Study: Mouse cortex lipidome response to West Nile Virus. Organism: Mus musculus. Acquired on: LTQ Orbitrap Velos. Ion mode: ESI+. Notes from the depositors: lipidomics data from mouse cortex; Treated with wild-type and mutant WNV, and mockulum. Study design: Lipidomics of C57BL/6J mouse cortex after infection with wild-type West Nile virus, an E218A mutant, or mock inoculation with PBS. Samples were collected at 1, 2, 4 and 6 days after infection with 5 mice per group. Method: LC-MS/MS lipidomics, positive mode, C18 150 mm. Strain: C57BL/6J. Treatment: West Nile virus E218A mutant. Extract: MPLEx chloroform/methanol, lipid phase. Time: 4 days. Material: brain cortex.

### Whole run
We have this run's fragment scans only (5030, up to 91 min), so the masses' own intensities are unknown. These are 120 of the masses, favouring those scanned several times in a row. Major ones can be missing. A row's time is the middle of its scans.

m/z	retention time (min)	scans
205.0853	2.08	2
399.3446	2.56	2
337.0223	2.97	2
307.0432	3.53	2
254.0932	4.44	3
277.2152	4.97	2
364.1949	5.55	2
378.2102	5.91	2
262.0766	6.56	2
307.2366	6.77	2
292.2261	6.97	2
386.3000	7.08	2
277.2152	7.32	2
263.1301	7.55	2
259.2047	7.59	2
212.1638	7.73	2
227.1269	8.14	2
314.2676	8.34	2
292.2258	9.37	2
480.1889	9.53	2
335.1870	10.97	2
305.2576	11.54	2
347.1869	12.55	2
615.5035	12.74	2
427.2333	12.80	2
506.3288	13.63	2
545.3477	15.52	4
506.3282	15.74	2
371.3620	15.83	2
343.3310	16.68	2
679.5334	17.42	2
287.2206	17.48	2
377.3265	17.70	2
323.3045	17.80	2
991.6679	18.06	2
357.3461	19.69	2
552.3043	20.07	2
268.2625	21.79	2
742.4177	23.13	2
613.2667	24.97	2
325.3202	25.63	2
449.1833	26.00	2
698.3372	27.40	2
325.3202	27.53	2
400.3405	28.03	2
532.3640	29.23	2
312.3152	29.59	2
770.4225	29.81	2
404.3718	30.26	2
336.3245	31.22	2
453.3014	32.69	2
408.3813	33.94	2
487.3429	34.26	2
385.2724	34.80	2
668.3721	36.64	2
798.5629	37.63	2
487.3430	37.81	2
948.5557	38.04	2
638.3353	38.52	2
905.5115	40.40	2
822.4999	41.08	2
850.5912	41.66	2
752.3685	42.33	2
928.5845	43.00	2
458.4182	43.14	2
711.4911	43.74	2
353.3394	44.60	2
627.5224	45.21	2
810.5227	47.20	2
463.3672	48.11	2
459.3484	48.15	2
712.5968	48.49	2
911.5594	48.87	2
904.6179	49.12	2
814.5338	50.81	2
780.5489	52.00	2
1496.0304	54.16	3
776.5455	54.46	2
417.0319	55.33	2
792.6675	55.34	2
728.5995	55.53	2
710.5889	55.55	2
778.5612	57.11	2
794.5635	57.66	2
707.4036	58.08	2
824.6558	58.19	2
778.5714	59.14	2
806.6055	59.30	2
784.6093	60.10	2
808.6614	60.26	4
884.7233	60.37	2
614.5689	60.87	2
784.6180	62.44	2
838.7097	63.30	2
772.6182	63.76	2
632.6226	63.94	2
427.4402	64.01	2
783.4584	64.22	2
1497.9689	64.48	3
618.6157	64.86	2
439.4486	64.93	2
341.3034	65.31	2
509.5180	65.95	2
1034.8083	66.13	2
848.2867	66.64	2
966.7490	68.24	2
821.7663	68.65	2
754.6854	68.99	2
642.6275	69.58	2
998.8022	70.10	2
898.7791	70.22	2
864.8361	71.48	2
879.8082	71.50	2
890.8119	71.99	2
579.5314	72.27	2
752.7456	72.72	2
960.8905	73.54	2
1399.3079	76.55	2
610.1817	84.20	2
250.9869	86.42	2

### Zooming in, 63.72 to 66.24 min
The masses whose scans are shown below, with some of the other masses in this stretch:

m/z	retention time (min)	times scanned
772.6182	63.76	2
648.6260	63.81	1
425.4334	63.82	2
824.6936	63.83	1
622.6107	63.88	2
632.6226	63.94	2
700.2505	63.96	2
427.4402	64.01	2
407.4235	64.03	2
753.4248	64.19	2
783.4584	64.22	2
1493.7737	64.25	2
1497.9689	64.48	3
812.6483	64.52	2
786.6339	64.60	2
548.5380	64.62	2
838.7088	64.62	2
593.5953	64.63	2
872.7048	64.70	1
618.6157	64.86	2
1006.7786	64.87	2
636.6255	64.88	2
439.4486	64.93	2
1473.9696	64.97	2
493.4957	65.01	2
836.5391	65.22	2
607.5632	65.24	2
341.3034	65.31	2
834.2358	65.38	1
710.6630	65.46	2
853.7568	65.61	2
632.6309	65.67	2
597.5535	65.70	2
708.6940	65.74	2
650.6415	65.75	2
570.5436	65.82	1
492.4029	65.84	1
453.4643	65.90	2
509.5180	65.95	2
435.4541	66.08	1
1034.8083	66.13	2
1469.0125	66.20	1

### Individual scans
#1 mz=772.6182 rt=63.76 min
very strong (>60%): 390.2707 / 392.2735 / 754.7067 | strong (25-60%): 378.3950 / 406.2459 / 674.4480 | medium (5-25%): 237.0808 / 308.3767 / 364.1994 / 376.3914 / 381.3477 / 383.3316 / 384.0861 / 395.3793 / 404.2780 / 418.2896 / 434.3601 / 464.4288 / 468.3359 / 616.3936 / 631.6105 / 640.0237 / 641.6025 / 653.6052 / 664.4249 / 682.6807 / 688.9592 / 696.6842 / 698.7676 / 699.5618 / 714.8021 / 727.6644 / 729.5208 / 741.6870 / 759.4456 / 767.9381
The ion is C44H87NO7P+. This scan alone may not settle the call.

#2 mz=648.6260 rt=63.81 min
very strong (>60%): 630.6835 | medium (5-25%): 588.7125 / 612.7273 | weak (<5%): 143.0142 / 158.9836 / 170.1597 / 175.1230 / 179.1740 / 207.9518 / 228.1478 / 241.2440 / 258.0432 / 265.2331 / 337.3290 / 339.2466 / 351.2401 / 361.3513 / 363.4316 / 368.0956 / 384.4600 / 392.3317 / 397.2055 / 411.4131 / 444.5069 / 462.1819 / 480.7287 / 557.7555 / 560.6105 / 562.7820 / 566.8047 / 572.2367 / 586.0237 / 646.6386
The ion is C42H82NO3+. This scan alone may not settle the call.

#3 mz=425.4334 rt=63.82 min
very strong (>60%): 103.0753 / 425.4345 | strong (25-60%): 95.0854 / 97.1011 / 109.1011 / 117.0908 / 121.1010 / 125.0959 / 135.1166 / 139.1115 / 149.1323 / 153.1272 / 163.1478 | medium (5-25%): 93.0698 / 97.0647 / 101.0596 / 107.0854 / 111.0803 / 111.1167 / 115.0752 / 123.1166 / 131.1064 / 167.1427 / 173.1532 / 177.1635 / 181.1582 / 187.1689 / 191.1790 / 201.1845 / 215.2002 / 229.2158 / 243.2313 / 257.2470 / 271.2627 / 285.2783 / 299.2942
The ion is C28H57O2+.
Peak formulas, by exact mass: 425.4345 = precursor; 299.2942 = C19H39O2+ (loss of C9H18); 285.2783 = C18H37O2+ (loss of C10H20); 271.2627 = C17H35O2+ (loss of C11H22); 257.2470 = C16H33O2+ (loss of C12H24); 243.2313 = C15H31O2+ (loss of C13H26); 229.2158 = C14H29O2+ (loss of C14H28); 215.2002 = C13H27O2+; 201.1845 = C12H25O2+; 191.1790 = C14H23+; 187.1689 = C11H23O2+; 181.1582 = C12H21O+; 177.1635 = C13H21+; 173.1532 = C10H21O2+; 167.1427 = C11H19O+; 163.1478 = C12H19+; 153.1272 = C10H17O+; 149.1323 = C11H17+; 139.1115 = C9H15O+; 135.1166 = C10H15+; 131.1064 = C7H15O2+; 125.0959 = C8H13O+; 123.1166 = C9H15+; 121.1010 = C9H13+; 117.0908 = C6H13O2+; 115.0752 = C6H11O2+; 111.1167 = C8H15+; 111.0803 = C7H11O+; 109.1011 = C8H13+; 107.0854 = C8H11+; 103.0753 = C5H11O2+; 101.0596 = C5H9O2+; 97.1011 = C7H13+; 97.0647 = C6H9O+; 95.0854 = C7H11+; 93.0698 = C7H9+

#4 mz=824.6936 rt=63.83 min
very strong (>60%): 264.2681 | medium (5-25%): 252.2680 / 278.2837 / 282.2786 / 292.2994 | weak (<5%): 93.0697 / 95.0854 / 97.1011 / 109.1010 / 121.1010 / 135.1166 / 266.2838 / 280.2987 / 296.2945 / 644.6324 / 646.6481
Level 3: HexCer 18:1;O2/25:1 | C49H93NO8 | [M+H]+.
Peak formulas, by exact mass: 292.2994 = C20H38N+; 282.2786 = C18H36NO+; 278.2837 = C19H36N+; 266.2838 = C18H36N+; 264.2681 = C18H34N+; 252.2680 = C17H34N+

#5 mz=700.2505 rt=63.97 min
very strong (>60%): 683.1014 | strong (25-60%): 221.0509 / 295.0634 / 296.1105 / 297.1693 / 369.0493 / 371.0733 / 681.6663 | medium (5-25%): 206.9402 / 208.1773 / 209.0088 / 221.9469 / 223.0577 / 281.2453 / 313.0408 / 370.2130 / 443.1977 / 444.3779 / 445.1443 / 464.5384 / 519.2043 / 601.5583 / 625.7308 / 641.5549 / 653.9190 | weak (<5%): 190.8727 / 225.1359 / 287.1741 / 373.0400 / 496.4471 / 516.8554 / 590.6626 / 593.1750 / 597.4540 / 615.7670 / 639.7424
Likely siloxane background ion. This scan alone may not settle the call.

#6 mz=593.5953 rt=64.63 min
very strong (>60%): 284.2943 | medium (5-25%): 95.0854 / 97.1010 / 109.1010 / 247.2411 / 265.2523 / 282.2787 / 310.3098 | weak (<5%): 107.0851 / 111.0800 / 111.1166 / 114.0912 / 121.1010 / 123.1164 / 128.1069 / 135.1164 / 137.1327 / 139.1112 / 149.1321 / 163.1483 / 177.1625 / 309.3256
The ion is C38H77N2O2+.
Peak formulas, by exact mass: 310.3098 = C20H40NO+; 284.2943 = C18H38NO+; 282.2787 = C18H36NO+; 265.2523 = C18H33O+; 247.2411 = C18H31+; 109.1010 = C8H13+; 97.1010 = C7H13+; 95.0854 = C7H11+

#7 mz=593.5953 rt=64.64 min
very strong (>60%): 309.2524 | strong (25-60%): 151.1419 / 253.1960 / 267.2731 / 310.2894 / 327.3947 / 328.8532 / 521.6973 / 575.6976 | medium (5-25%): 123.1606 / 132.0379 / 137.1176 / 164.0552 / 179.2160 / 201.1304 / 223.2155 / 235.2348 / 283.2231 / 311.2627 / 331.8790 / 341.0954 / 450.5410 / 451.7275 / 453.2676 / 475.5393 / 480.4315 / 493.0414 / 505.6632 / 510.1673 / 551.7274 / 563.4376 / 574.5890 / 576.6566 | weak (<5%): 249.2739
The ion is C38H77N2O2+. This scan alone may not settle the call.

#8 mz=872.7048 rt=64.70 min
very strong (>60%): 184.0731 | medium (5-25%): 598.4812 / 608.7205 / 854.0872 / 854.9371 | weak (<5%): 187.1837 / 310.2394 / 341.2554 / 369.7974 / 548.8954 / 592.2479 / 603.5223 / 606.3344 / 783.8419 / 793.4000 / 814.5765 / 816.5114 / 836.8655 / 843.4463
phosphatidylcholine; PC 42:1; C50H98NO8P; [M+H]+. Sum composition; the individual chains are not resolved.
Peak formulas, by exact mass: 598.4812 = C31H69NO7P+; 184.0731 = C5H15NO4P+

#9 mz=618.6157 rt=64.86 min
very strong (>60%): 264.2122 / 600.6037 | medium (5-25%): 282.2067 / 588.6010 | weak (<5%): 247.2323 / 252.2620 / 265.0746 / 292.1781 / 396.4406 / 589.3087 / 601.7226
The ion is C41H80NO2+. This scan alone may not settle the call.

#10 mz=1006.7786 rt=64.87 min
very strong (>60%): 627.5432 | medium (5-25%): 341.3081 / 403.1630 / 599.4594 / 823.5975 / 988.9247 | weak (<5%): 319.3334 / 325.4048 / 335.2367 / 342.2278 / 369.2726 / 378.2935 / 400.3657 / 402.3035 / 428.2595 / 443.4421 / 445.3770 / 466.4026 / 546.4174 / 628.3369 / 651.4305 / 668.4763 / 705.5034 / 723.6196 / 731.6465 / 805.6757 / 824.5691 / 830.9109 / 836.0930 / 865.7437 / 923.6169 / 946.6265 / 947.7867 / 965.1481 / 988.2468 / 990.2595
Tentative composition C59H109NO9P+.
Candidates for C59H108NO9P [M+H]+, with the chance of each: CCC=CCC=CCC=CCC=CCCCCCCC(=O)OCC(COP(=O)(O)OCCNC(=O)CCCCCCCCCCCCCCC)OC(=O)CCCCCCCCCCCCCCCCC, p=4%; CCC=CCC=CCC=CCC=CCCCCCCC(=O)OC(COC(=O)CCCCCCCCCCCCCCCCC)COP(=O)(O)OCCNC(=O)CCCCCCCCCCCCCCC, p=4%; CCC=CCC=CCC=CCCCCCCCC(=O)OC(COC(=O)CCCCCCCCCC=CCCCCCCCC)COP(=O)(O)OCCNC(=O)CCCCCCCCCCCCCCC, p=3%; something else, p=89%
Peak formulas, by exact mass: 599.4594 = C38H64O3P+

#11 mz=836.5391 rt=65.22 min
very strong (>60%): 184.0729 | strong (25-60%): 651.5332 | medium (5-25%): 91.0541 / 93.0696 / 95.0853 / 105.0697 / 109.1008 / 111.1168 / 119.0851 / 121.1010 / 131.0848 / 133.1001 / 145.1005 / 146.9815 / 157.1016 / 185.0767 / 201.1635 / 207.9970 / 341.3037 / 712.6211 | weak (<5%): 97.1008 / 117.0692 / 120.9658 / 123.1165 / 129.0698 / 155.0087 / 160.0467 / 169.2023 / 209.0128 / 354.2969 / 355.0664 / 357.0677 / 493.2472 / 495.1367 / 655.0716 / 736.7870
[M+H]+ of PS 40:6, C46H78NO10P.
Peak formulas, by exact mass: 341.3037 = C21H41O3+; 201.1635 = C15H21+; 184.0729 = C5H15NO4P+; 157.1016 = C12H13+; 145.1005 = C11H13+; 133.1001 = C10H13+; 131.0848 = C10H11+; 121.1010 = C9H13+; 119.0851 = C9H11+; 117.0692 = C9H9+; 111.1168 = C8H15+; 109.1008 = C8H13+; 105.0697 = C8H9+; 97.1008 = C7H13+; 95.0853 = C7H11+; 93.0696 = C7H9+; 91.0541 = C7H7+

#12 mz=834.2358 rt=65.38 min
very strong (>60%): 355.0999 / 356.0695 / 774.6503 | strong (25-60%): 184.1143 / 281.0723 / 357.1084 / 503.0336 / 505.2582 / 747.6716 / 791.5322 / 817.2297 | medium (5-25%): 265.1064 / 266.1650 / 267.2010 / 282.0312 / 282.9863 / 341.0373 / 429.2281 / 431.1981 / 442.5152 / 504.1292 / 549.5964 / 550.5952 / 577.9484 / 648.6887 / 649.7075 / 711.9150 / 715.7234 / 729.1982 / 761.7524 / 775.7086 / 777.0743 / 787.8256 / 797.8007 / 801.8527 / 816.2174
Likely siloxane background ion. This scan alone may not settle the call.

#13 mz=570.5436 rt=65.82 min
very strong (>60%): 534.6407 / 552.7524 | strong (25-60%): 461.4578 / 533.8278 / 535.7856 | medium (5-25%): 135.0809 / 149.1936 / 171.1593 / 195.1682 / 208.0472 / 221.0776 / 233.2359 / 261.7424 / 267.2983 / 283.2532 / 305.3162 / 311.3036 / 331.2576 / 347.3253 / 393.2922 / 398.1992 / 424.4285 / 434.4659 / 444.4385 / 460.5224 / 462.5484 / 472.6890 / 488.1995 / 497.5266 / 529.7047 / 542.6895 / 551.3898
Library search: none. No confident formula. Low-mass fragments fit 171.1593 C8H19N4+, 135.0809 C9H11O+.

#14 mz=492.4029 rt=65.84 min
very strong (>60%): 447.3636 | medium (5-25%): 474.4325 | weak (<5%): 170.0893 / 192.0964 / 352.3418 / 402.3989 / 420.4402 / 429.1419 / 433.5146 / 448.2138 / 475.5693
Tentative composition C30H54NO4+. This scan alone may not settle the call. Much of the strong signal is not assigned to this ion.

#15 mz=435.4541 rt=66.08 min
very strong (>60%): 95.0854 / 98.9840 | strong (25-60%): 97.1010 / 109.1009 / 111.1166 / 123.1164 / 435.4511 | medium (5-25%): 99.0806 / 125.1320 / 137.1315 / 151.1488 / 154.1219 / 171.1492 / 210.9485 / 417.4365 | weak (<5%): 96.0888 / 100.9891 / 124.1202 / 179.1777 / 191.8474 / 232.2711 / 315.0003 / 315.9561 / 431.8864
Likely formula C30H58O ([M+H]+, ion C30H59O+).
Candidates for C30H58O [M+H]+, with the chance of each: CCCCCCCCCCCCCCCCCCCCCCCC=CCCCC(C)=O (in silico), p=7%; cyclotriacontanone, O=C1CCCCCCCCCCCCCCCCCCCCCCCCCCCCC1, p=5%; triacont-7-en-11-one, CCCCCCC=CCCC(=O)CCCCCCCCCCCCCCCCCCC, p=4%; something else, p=84%
Peak formulas, by exact mass: 435.4511 = precursor; 151.1488 = C11H19+; 137.1315 = C10H17+; 125.1320 = C9H17+; 123.1164 = C9H15+; 111.1166 = C8H15+; 109.1009 = C8H13+; 99.0806 = C6H11O+; 97.1010 = C7H13+; 95.0854 = C7H11+

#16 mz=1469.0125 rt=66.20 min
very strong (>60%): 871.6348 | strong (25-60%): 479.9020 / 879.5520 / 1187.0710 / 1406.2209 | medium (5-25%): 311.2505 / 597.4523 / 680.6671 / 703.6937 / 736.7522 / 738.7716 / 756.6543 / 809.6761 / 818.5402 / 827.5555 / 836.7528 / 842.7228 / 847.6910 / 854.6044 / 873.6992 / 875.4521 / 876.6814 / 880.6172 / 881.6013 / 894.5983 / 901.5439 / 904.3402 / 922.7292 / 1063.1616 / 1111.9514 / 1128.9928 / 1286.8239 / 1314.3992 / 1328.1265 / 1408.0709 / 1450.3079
Tentative composition C81H148NO17P2+. Much of the strong signal is not assigned to this ion.

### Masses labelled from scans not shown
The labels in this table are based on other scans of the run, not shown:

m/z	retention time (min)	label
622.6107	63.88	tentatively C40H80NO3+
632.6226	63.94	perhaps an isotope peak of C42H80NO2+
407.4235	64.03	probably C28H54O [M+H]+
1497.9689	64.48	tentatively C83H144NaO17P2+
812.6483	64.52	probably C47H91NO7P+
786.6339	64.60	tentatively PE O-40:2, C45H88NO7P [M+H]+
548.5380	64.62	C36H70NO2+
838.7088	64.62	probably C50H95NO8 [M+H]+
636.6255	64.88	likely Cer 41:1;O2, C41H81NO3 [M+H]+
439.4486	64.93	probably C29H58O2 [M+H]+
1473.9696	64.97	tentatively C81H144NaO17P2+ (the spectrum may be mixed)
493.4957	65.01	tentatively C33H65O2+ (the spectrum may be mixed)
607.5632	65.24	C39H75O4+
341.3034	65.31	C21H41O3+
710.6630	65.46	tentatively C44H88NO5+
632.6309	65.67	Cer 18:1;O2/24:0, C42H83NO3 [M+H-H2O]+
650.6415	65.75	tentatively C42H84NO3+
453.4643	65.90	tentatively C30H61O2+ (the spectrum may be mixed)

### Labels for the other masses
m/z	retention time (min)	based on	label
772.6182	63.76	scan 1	probably C44H87NO7P+
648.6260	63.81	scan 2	probably C42H82NO3+
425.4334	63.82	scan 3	C28H57O2+
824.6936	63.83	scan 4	HexCer 18:1;O2/25:1, C49H93NO8 [M+H]+
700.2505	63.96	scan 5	probably a siloxane background ion
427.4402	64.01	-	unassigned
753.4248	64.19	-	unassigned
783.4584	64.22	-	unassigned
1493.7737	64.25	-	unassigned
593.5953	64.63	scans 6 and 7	C38H77N2O2+
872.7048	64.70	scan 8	PC 42:1, C50H98NO8P [M+H]+
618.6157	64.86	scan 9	probably C41H80NO2+
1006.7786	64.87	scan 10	tentatively C59H109NO9P+
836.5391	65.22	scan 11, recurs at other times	PS 40:6, C46H78NO10P [M+H]+ (perhaps background, or a peak's tail)
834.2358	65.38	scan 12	probably a siloxane background ion
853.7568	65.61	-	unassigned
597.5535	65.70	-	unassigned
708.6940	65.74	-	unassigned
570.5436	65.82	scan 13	unassigned
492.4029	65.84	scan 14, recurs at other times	tentatively C30H54NO4+ (the spectrum may be mixed) (perhaps background, or a peak's tail)
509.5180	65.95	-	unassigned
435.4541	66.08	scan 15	probably C30H58O [M+H]+
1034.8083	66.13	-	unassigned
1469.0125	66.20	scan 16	tentatively C81H148NO17P2+ (the spectrum may be mixed)